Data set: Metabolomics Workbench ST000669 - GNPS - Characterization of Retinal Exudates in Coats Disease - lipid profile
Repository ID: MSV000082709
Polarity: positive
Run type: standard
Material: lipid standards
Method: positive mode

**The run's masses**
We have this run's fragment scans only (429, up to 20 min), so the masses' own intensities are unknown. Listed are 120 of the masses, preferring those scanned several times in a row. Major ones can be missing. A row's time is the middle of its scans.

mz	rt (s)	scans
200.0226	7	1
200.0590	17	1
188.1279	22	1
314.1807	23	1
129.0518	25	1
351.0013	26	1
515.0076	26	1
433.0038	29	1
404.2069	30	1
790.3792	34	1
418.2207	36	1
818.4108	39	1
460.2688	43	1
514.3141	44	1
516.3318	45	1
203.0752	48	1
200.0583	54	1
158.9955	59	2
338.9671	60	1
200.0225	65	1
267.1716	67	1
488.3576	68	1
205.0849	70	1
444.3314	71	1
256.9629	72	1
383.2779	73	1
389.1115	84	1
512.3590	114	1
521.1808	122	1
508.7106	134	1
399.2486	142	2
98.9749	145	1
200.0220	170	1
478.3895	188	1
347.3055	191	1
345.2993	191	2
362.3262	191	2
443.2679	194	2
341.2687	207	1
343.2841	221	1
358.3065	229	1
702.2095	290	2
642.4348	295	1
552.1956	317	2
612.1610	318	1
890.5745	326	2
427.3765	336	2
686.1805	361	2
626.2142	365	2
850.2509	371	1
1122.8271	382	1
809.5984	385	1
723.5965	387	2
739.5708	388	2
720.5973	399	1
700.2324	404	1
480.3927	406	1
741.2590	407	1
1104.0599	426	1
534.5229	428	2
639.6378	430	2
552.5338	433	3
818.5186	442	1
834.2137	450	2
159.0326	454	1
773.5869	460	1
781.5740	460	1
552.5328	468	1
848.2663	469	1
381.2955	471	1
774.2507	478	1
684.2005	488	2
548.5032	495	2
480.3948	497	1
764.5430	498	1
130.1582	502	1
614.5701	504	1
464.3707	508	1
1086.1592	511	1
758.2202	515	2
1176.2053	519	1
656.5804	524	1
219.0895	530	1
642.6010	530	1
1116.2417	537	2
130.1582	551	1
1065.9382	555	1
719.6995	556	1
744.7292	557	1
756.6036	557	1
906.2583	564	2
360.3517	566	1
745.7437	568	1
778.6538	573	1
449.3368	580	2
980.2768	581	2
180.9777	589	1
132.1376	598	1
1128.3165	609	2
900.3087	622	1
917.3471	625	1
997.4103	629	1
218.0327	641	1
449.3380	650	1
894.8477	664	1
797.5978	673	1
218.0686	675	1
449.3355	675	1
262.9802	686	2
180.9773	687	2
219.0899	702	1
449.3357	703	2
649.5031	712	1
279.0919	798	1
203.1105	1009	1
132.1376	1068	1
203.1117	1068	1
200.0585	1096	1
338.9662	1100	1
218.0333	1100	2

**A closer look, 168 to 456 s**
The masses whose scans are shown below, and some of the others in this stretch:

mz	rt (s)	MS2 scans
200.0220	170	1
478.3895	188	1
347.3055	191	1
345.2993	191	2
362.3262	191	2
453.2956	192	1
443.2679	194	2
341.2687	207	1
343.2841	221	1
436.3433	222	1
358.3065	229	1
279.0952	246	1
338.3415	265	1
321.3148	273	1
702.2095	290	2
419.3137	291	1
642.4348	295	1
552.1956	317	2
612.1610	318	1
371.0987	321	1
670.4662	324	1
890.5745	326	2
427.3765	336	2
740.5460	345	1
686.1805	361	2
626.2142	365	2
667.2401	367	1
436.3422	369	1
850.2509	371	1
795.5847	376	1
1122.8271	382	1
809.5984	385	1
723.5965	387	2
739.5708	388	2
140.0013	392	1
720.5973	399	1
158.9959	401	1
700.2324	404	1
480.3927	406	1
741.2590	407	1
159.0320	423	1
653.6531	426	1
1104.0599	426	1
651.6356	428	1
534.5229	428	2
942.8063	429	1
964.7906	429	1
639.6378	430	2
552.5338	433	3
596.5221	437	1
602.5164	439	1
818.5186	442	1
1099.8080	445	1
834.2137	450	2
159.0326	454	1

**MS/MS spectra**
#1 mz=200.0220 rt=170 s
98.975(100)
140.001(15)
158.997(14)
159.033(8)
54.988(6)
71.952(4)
Reads as calcium adduct ion (CaC6H10NO4+).

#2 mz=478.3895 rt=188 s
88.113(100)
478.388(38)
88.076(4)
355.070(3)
Ion formula C29H52NO4+; adduct and structure open. This scan alone may not settle the call.
Peaks: 88.076 C4H10NO+; 88.113 C5H14N+; 478.388 precursor

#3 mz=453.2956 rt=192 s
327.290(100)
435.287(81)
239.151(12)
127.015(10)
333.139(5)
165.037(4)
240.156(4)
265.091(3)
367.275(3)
Ion C22H46O7P+, likely [M+H]+ of C22H45O7P; structure open.
Peaks: 127.015 C2H8O4P+; 327.290 C20H39O3+ loss of C2H7O4P; 435.287 C22H44O6P+ loss of H2O
Possible structures for C22H45O7P [M+H]+ (probability): CCCCCCCCCCCCCCCCC(=O)OCC(O)COP(=O)(OC)OC (in silico): 0.15; something else: 0.85

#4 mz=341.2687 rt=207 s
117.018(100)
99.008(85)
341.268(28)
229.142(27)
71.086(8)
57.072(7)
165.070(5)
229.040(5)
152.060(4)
[M+H]+ of C20H36O4, probably Bis(2-ethylhexyl), CCCCC(CC)COC(=O)C=CC(=O)OCC(CC)CCCC. Likely class: Fatty Acyls.
Peaks: 71.086 C5H11+; 99.008 C4H3O3+; 117.018 C4H5O4+; 229.142 C12H21O4+ (piece *OC(=O)C=CC(=O)OCC(CC)CCCC); 341.268 precursor
Possible structures for C20H36O4 [M+H]+ (probability): Bis(2-ethylhexyl), CCCCC(CC)COC(=O)C=CC(=O)OCC(CC)CCCC: 0.79; something else: 0.21

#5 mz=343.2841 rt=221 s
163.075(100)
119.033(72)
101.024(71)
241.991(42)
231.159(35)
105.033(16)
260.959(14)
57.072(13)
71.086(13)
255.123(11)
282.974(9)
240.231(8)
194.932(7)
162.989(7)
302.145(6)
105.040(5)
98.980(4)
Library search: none. Tentative formulas, best first: C20H39O4+, score 0.67. Top candidate: [M+H]+ of C20H38O4. Assuming C20H39O4+: peaks explained: 231.159 C12H23O4+, 119.033 C4H7O4+, 105.033 C7H5O+, 101.024 C4H5O3+, 71.086 C5H11+.

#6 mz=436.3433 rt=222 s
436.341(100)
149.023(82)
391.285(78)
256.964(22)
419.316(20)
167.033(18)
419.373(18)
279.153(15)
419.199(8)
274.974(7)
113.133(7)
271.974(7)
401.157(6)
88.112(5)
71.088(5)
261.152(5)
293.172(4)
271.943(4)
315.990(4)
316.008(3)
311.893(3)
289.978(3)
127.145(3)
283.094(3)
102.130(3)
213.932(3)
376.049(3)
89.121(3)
Ion C26H46NO4+, likely [M+NH4]+ of C26H42O4; structure open. This scan alone may not settle the call.
Peaks: 113.133 C8H17+; 149.023 C8H5O3+; 167.033 C8H7O4+; 293.172 C17H25O4+ loss of C9H21N; 391.285 C24H39O4+ loss of C2H7N; 419.316 C26H43O4+ loss of NH3; 436.341 precursor

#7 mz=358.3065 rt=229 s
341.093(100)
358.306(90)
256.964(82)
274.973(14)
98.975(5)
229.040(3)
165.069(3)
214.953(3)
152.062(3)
Ion formula C22H41NNaO+; adduct and structure open. This ion alone may not settle the call. Some main peaks are unassigned, so the spectrum may be mixed.

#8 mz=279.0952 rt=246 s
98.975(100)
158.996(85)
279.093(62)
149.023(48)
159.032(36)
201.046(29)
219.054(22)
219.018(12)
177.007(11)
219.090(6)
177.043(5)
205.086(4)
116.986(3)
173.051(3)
Ion formula C18H16OP+; adduct and structure open. Some main peaks are unassigned, so the spectrum may be mixed.

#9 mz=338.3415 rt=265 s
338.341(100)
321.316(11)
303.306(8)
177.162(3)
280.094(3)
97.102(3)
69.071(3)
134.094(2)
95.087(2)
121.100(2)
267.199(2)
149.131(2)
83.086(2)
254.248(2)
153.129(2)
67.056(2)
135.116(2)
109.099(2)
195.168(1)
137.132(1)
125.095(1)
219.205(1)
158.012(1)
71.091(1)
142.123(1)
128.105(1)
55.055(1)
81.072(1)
Ion formula C22H44NO+; adduct and structure open.
Peaks: 55.055 C4H7+; 69.071 C5H9+; 83.086 C6H11+; 97.102 C7H13+; 121.100 C9H13+; 125.095 C8H13O+; 135.116 C10H15+; 137.132 C10H17+; 142.123 C8H16NO+ loss of C14H28; 149.131 C11H17+; 177.162 C13H21+; 254.248 C16H32NO+ loss of C6H12; 303.306 C22H39+ loss of H2O + NH3; 321.316 C22H41O+ loss of NH3; 338.341 precursor

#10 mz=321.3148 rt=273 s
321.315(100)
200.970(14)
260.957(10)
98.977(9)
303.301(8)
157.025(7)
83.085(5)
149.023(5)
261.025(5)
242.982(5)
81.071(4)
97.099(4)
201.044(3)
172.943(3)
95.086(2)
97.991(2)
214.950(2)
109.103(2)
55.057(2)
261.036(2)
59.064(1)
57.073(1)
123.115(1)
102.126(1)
Tentative composition C22H41O+. This spectrum alone may not be enough to confirm it.

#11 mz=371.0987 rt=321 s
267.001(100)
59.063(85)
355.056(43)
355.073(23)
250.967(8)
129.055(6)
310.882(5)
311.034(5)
Likely siloxane background ion.

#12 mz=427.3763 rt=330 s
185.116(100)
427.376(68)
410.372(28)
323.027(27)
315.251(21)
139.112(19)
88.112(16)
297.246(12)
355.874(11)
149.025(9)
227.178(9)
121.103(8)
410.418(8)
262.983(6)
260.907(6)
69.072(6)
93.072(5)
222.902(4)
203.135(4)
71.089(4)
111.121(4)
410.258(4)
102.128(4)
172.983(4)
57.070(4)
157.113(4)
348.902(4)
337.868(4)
Ion C26H51O4+, likely [M+H]+ of C26H50O4; structure open.
Peaks: 139.112 C9H15O+; 185.116 C10H17O3+; 227.178 C17H23+; 315.251 C18H35O4+ loss of C8H16; 427.376 precursor
Possible structures for C26H50O4 [M+H]+ (probability): bis (2ethylhexyl) sebacate, CCCCC(CC)COC(=O)CCCCCCCCC(=O)OCC(CC)CCCC: 0.14; Dioctyl sebacate, CCCCCCCCOC(=O)CCCCCCCCC(=O)OCCCCCCCC: 0.05; something else: 0.81

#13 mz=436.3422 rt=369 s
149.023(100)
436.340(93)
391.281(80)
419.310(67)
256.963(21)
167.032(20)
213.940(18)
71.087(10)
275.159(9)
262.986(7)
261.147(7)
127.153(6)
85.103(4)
Tentative composition C26H46NO4+. This spectrum alone may not be enough to confirm it.

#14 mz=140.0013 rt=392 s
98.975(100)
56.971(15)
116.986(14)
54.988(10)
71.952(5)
Likely inorganic or metal-containing ion. This scan alone may not settle the call.

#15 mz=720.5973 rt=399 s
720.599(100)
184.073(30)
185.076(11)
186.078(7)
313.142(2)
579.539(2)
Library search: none. Tentative formulas, best first: C39H83N3O6P+, score 0.08.

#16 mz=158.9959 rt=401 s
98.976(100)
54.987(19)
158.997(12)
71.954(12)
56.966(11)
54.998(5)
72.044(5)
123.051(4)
Likely inorganic or metal-containing ion.

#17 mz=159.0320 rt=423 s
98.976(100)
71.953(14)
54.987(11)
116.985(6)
Likely inorganic or metal-containing ion.

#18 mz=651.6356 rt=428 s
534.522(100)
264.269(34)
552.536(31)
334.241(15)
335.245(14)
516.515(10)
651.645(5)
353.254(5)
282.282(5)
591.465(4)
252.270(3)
Probably Cer 41:2;O2, C41H79NO3, as [M+NH4]+.
Peaks: 264.269 C18H34N+; 534.522 C35H68NO2+ loss of C6H15NO; 552.536 C35H70NO3+ loss of C6H13N; 651.645 precursor

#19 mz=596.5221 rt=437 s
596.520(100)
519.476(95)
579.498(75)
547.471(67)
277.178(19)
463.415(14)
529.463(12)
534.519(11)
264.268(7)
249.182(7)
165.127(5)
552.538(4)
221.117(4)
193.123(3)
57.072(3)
Tentative composition C36H70NO5+.
Peaks: 165.127 C11H17O+; 264.268 C18H34N+; 277.178 C17H25O3+; 463.415 C30H55O3+ loss of C6H15NO2; 519.476 C34H63O3+ loss of C2H7NO2; 529.463 C35H61O3+; 547.471 C35H63O4+; 552.538 C35H70NO3+ loss of CO2; 579.498 C36H67O5+ loss of NH3; 596.520 precursor

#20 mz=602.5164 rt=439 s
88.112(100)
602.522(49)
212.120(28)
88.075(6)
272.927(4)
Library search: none. Tentative formulas, best first: C38H68NO4+, score 0.21. By mass alone: 88.112 C5H14N+, 88.075 C4H10NO+.

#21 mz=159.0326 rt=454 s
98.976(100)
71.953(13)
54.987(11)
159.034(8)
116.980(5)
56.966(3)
Likely inorganic or metal-containing ion.

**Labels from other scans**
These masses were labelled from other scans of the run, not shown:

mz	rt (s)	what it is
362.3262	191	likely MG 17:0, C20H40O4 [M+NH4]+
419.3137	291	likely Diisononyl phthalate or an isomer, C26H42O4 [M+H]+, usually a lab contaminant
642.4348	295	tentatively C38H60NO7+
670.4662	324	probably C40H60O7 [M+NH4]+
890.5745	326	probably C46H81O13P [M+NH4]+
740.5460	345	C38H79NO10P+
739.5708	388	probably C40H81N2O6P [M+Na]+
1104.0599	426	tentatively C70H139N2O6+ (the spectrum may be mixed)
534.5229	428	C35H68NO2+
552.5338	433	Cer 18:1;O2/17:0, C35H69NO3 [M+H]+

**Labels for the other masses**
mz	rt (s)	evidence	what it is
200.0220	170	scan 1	probably a calcium adduct ion
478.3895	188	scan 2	probably C29H52NO4+
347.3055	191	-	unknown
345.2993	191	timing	probably [M+H]+ of the molecule that gives 362.3262 (likely MG 17:0)
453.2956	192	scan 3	probably C22H45O7P [M+H]+
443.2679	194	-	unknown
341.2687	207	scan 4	likely Bis(2-ethylhexyl), C20H36O4 [M+H]+, usually a lab contaminant
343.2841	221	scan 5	unknown
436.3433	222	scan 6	probably C26H42O4 [M+NH4]+
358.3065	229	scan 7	probably C22H41NNaO+ (the spectrum may be mixed)
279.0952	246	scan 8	probably C18H16OP+ (the spectrum may be mixed)
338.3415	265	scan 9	C22H44NO+
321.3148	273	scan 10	tentatively C22H41O+
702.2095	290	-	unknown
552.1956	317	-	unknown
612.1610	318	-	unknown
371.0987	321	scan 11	probably a siloxane background ion
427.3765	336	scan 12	probably C26H50O4 [M+H]+
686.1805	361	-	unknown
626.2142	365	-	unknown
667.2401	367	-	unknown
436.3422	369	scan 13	tentatively C26H46NO4+
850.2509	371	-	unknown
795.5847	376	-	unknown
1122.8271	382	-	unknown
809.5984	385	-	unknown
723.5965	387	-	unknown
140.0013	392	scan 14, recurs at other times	probably an inorganic or metal-containing ion (perhaps background, or a peak's tail)
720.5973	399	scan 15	unknown
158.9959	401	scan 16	probably an inorganic or metal-containing ion
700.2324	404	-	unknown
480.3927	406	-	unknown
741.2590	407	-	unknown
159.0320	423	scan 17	probably an inorganic or metal-containing ion
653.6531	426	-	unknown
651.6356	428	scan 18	likely Cer 41:2;O2, C41H79NO3 [M+NH4]+
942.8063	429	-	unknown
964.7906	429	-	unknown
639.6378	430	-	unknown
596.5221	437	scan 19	tentatively C36H70NO5+
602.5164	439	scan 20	unknown
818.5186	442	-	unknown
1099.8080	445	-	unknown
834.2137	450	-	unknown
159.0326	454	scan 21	probably an inorganic or metal-containing ion

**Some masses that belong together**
- At 191 s, 2 masses probably come from one molecule, likely MG 17:0 (C20H40O4): 362.3262 [M+NH4]+ and 345.2993 [M+H]+.